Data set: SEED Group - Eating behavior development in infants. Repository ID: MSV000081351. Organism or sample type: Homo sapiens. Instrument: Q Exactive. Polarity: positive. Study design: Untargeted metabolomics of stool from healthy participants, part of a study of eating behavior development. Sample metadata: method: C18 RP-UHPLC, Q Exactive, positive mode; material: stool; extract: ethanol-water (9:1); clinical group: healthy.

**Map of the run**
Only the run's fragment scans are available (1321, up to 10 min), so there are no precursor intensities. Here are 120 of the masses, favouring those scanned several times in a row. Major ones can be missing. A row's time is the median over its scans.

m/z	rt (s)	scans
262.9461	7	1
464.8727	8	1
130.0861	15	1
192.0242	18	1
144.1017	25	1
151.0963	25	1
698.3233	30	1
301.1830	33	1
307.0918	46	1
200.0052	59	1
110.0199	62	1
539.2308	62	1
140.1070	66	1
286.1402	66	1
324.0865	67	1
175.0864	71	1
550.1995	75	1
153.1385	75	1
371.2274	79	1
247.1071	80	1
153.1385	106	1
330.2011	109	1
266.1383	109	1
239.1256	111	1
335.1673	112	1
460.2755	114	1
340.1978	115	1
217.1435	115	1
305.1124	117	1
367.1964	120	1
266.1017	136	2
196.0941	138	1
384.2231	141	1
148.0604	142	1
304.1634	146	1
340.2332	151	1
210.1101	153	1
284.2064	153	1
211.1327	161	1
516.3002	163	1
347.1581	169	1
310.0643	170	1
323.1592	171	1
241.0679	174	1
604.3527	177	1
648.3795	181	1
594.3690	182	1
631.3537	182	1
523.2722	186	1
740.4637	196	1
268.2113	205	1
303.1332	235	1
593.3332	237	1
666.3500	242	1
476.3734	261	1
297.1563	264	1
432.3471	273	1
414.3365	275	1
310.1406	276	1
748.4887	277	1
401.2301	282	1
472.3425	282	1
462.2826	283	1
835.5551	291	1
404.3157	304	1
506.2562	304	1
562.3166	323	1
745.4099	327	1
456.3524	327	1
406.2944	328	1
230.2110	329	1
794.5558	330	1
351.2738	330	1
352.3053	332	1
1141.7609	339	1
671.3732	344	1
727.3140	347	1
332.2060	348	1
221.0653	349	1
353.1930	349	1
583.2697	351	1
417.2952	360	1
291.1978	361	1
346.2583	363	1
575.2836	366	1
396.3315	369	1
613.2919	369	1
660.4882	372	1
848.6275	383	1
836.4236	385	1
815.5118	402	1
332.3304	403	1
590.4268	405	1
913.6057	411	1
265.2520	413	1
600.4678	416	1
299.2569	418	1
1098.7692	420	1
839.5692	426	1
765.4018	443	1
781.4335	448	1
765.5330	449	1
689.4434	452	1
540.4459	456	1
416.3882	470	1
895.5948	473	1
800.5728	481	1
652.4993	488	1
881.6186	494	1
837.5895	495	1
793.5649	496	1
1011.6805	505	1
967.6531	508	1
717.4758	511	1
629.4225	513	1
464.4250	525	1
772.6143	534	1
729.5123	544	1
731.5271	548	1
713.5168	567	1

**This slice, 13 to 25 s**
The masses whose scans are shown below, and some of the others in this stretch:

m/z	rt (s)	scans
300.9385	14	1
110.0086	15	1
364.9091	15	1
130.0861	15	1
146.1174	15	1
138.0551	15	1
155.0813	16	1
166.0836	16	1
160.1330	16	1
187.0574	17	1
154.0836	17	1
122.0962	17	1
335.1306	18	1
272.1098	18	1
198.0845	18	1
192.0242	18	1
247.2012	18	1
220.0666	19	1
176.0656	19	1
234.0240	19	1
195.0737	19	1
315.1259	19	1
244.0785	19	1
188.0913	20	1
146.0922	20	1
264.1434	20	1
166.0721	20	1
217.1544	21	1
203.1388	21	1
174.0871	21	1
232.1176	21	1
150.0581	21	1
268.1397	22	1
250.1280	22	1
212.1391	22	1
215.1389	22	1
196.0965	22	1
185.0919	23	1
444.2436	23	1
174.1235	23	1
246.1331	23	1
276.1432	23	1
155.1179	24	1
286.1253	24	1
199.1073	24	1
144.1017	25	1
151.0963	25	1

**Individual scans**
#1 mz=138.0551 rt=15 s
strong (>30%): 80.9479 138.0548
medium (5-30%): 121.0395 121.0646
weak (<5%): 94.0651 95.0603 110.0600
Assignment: Neutral losses: CO2 to 94.0651. Assigned product ions: 110.0600 C6H8NO+, 94.0651 C6H8N+. Ion formula probably C7H8NO2+.

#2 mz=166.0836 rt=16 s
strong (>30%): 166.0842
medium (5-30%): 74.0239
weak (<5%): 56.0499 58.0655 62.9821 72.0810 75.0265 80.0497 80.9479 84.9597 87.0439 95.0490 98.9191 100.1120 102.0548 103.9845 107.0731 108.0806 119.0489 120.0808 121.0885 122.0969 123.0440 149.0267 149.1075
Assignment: Ion formula C7H13NNaO2+; adduct and structure open. Another ion of the same compound would help confirm this.

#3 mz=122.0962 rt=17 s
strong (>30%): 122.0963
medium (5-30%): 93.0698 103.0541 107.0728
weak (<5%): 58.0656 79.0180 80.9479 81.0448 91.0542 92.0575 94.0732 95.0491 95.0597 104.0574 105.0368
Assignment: Neutral losses: CH5N to 91.0542. Assigned product ions: 93.0698 C7H9+, 91.0542 C7H7+, 58.0656 C3H8N+. Ion C8H12N+, likely [M+H]+ of C8H11N; structure open. Confidence 0.76.
Ranked candidates for C8H11N [M+H]+: N,N-Dimethylaniline, CN(C)c1ccccc1 0.19; 4-propan-2-ylpyridine, CC(C)c1ccncc1 0.05; 2-propan-2-ylpyridine, CC(C)c1ccccn1 0.03; none of these 0.73

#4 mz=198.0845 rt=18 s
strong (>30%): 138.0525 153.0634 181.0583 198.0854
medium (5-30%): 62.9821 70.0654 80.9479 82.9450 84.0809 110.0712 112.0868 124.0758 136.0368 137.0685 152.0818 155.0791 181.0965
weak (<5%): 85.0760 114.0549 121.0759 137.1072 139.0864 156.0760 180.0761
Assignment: The precursor loses H3N (ammonia) to 181.0583, CH3NO (formamide (or NH3 + CO)) to 153.0634. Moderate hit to Citrulline, NC(=O)NCCCC(N)C(=O)O; C6H13N3O3 as [M+Na]+. The formula is firmer than the structure.

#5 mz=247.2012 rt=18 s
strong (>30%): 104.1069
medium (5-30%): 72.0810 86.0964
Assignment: Ion formula C12H27N2O3+; adduct and structure open. Another ion of the same compound would help confirm this. Confidence 0.97.

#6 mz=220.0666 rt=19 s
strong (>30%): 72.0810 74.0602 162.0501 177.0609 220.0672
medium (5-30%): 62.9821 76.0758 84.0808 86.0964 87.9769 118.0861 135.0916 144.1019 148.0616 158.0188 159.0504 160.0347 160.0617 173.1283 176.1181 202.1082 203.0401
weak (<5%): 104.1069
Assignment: Elutes with scan 4, and together they fit one molecule, C6H13N3O3, as [M+Na]+ there and [M+2Na-H]+ here. From this scan alone: Neutral losses: NH3 to 203.0401, HNCO to 177.0609. Formula: undetermined. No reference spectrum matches.

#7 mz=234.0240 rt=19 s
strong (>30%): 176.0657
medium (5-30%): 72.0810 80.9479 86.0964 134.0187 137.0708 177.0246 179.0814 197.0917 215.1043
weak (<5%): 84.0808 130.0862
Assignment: Formula: undetermined. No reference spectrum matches.

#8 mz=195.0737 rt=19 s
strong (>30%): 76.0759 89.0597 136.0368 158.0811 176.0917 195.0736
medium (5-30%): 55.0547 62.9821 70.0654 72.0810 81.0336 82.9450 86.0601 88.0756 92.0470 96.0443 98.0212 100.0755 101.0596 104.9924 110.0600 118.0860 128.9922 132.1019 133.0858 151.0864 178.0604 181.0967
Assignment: Peaks explained: 158.0811 C7H12NO3+, 136.0368 C5H7NNaO2+, 89.0597 C4H9O2+. Ion formula probably C7H12N2NaO3+. Confidence 0.68.
Ranked candidates for C7H12N2O3 [M+Na]+: Glycyl-L-proline, NCC(=O)N1CCCC1C(=O)O 0.10; none of these 0.90

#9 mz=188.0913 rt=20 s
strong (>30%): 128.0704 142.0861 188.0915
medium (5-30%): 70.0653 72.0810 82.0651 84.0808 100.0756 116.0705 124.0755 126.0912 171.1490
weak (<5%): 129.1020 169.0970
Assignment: Ion C8H14NO4+, likely [M+H]+ of C8H13NO4; structure open. Confidence 0.90.

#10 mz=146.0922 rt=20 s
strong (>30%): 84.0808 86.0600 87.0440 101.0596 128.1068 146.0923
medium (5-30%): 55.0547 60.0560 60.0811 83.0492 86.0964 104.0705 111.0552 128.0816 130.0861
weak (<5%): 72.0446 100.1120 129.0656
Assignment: Fragment formulas: 87.0440 C4H7O2+, 86.0600 C4H8NO+. Ion C5H12N3O2+, likely [M+H]+ of C5H11N3O2; structure open. Confidence 0.97.
Ranked candidates for C5H11N3O2 [M+H]+: 4-guanidinobutanoic acid, NC(N)=NCCCC(=O)O 0.28; 4-(hydrazinylmethylideneamino)butanoic acid, NN=CNCCCC(=O)O 0.17; none of these 0.55

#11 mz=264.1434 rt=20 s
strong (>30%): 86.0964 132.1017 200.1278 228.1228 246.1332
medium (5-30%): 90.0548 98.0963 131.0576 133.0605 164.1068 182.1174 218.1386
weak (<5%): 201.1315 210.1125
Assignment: Peaks explained: 246.1332 C11H20NO5+, 228.1228 C11H18NO4+, 218.1386 C10H20NO4+, 200.1278 C10H18NO3+, 132.1017 C6H14NO2+, 86.0964 C5H12N+. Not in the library, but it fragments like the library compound (CC(C)(C)C(N)C(=O)OCC(=O)C(O)C(O)C(O)CO) offset by -30.0106 = -CH2O. (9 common, 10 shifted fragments) That gives C11H21NO6 ([M+H]+). The link is tentative.

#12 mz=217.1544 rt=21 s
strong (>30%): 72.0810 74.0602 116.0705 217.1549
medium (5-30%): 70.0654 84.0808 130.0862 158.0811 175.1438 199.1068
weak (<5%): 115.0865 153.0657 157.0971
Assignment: Fragment formulas: 116.0705 C5H10NO2+, 84.0808 C5H10N+, 74.0602 C3H8NO+, 72.0810 C4H10N+. Ion C10H21N2O3+, likely [M+H]+ of C10H20N2O3; structure open. Confidence 0.92.

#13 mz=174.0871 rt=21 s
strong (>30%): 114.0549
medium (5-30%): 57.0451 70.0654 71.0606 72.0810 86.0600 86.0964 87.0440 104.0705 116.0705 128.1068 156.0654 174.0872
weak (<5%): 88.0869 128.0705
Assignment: Assigned ions: 114.0549 C5H8NO2+, 87.0440 C4H7O2+, 71.0606 C3H7N2+, 70.0654 C4H8N+. Ion C6H12N3O3+, likely [M+H]+ of C6H11N3O3; structure open. Confidence 0.80.
Ranked candidates for C6H11N3O3 [M+H]+: 2-oxoarginine, N=C(N)NCCCC(=O)C(=O)O 0.41; 5-(hydrazinylmethylideneamino)-2-oxopentanoic acid, NN=CNCCCC(=O)C(=O)O 0.05; none of these 0.54

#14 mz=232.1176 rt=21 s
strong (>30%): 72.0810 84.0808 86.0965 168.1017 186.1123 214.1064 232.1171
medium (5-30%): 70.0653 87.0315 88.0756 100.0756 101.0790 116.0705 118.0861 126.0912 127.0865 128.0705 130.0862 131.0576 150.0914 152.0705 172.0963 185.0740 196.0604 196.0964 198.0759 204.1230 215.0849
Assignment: Ion formula C10H18NO5+; adduct and structure open. Confidence 0.99.

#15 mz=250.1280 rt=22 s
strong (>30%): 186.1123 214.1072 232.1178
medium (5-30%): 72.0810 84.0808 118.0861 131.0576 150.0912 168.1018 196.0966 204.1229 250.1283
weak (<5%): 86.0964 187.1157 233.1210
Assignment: Assigned product ions: 232.1178 C10H18NO5+, 186.1123 C9H16NO3+. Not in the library, but it fragments like a known compound (CC(C)CC(NC(C=O)C(O)C(O)C(O)CO)C(=O)O) offset by -44.0262 = -C2H4O. (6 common, 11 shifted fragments) So [M+H]+ of C10H19NO6. The link is tentative.

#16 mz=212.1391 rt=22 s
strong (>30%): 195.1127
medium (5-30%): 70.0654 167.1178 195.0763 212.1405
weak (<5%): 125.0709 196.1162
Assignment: Ion formula C10H18N3O2+; adduct and structure open. Confidence 0.99.
Ranked candidates: O=C1C2CCCN2C(=O)C2CCCN12 as [M+NH4]+ 0.17; NCCCC1NC(=O)C2CCCN2C1=O as [M+H]+ 0.04; none of these 0.79

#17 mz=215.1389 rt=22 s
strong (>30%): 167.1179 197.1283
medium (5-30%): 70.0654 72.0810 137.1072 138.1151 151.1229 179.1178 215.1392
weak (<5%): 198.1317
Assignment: Peaks explained: 197.1283 C10H17N2O2+, 179.1178 C10H15N2O+, 167.1179 C9H15N2O+. Ion C10H19N2O3+, likely [M+H]+ of C10H18N2O3; structure open. Confidence 0.97.

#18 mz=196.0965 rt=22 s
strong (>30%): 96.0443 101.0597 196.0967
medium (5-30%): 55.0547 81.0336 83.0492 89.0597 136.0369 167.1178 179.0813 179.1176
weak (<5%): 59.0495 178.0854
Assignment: Peaks explained: 101.0597 C5H9O2+, 96.0443 C5H6NO+, 89.0597 C4H9O2+, 55.0547 C4H7+. Ion formula C10H14NO3+; adduct and structure open. Confidence 0.99.

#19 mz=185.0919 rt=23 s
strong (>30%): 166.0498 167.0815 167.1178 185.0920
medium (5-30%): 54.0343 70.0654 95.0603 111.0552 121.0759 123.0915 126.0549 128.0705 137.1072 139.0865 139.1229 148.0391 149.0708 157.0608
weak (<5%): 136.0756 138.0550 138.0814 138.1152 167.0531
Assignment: Neutral losses: H2O to 167.0815, C2H4 to 157.0608, 2 H2O to 149.0708. Assigned product ions: 167.0815 C8H11N2O2+, 157.0608 C6H9N2O3+, 149.0708 C8H9N2O+, 123.0915 C7H11N2+, 111.0552 C5H7N2O+, 70.0654 C4H8N+. Ion C8H13N2O3+, likely [M+H]+ of C8H12N2O3; structure open.

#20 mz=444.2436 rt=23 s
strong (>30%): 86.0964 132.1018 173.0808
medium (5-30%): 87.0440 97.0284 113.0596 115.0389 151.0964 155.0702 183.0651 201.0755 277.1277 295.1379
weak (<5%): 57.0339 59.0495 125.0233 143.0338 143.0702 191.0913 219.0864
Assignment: Ion C19H34N5O7+, likely [M+H]+ of C19H33N5O7; structure open. This scan alone may not settle the call. Confidence 0.73.

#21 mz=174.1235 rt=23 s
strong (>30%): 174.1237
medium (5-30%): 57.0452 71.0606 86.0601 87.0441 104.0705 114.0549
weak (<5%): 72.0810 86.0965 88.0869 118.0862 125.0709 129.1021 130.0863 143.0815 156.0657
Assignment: Peaks explained: 104.0705 C4H10NO2+, 87.0441 C4H7O2+, 71.0606 C3H7N2+. Ion C7H16N3O2+, likely [M+H]+ of C7H15N3O2; structure open. Confidence 0.97. Likely class: Carboxylic acids and derivatives.
Ranked candidates for C7H15N3O2 [M+H]+: CN=C(NC)NCCCC(=O)O (in silico) 0.21; none of these 0.79

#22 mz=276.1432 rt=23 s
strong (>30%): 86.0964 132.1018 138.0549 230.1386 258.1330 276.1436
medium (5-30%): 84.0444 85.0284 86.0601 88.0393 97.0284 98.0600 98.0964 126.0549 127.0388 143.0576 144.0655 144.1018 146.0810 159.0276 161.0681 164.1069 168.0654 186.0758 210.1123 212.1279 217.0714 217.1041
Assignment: Assigned product ions: 230.1386 C11H20NO4+, 138.0549 C7H8NO2+, 132.1018 C6H14NO2+, 86.0964 C5H12N+. Ion formula C12H22NO6+; adduct and structure open. Confidence 1.00.
Ranked candidates for C12H23NO7 [M+H-H2O]+: CC(C)CC(NC(C=O)C(O)C(O)C(O)CO)C(=O)O 0.24; CC(C)CC(NCC(=O)C(O)C(O)C(O)CO)C(=O)O 0.06; none of these 0.70

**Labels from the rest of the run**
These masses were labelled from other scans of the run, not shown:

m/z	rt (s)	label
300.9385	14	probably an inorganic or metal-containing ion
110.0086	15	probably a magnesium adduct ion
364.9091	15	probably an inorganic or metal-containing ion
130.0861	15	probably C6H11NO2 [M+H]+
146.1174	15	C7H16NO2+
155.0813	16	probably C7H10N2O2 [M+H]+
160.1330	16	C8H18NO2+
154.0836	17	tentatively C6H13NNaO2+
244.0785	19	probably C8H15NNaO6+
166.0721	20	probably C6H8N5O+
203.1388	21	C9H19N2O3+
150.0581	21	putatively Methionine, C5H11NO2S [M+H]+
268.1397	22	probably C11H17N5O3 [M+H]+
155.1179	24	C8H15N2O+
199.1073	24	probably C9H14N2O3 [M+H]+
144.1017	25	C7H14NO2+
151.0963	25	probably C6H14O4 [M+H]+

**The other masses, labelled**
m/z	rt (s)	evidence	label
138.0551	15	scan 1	tentatively C7H8NO2+
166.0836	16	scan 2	probably C7H13NNaO2+
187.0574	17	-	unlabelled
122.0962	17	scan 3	probably C8H11N [M+H]+
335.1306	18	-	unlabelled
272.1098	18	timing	probably [M+Na]+ of the molecule that gives 250.1280 (C10H19NO6)
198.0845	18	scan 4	tentatively Citrulline or an isomer, C6H13N3O3 [M+Na]+
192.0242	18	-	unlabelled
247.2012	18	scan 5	probably C12H27N2O3+
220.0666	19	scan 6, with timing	probably [M+2Na-H]+ of the molecule that gives 198.0845 (tentatively Citrulline or an isomer)
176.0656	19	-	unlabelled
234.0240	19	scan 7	unlabelled
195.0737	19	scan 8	tentatively C7H12N2NaO3+
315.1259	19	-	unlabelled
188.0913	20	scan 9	probably C8H13NO4 [M+H]+
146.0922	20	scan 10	probably C5H11N3O2 [M+H]+
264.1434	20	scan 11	probably C11H21NO6 [M+H]+
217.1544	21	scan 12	probably C10H20N2O3 [M+H]+
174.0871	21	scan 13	probably C6H11N3O3 [M+H]+
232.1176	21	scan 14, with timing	probably [M+H-H2O]+ of the molecule that gives 250.1280 (C10H19NO6)
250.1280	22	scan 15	probably C10H19NO6 [M+H]+
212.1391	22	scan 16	C10H18N3O2+
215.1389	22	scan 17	probably C10H18N2O3 [M+H]+
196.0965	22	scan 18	C10H14NO3+
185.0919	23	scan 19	probably C8H12N2O3 [M+H]+
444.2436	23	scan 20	probably C19H33N5O7 [M+H]+
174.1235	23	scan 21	probably C7H15N3O2 [M+H]+
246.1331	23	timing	probably [M+H-H2O]+ of the molecule that gives 264.1434 (C11H21NO6)
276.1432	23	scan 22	C12H22NO6+
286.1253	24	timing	probably [M+Na]+ of the molecule that gives 264.1434 (C11H21NO6)

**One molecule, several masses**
- At 18 s, 2 masses probably come from one molecule, tentatively Citrulline or an isomer (C6H13N3O3): 198.0845 [M+Na]+ and 220.0666 [M+2Na-H]+.
- At 20 s, 3 masses probably come from one molecule, C11H21NO6: 264.1434 [M+H]+, 286.1253 [M+Na]+ and 246.1331 [M+H-H2O]+.
- At 22 s, 3 masses probably come from one molecule, C10H19NO6: 250.1280 [M+H]+, 272.1098 [M+Na]+ and 232.1176 [M+H-H2O]+.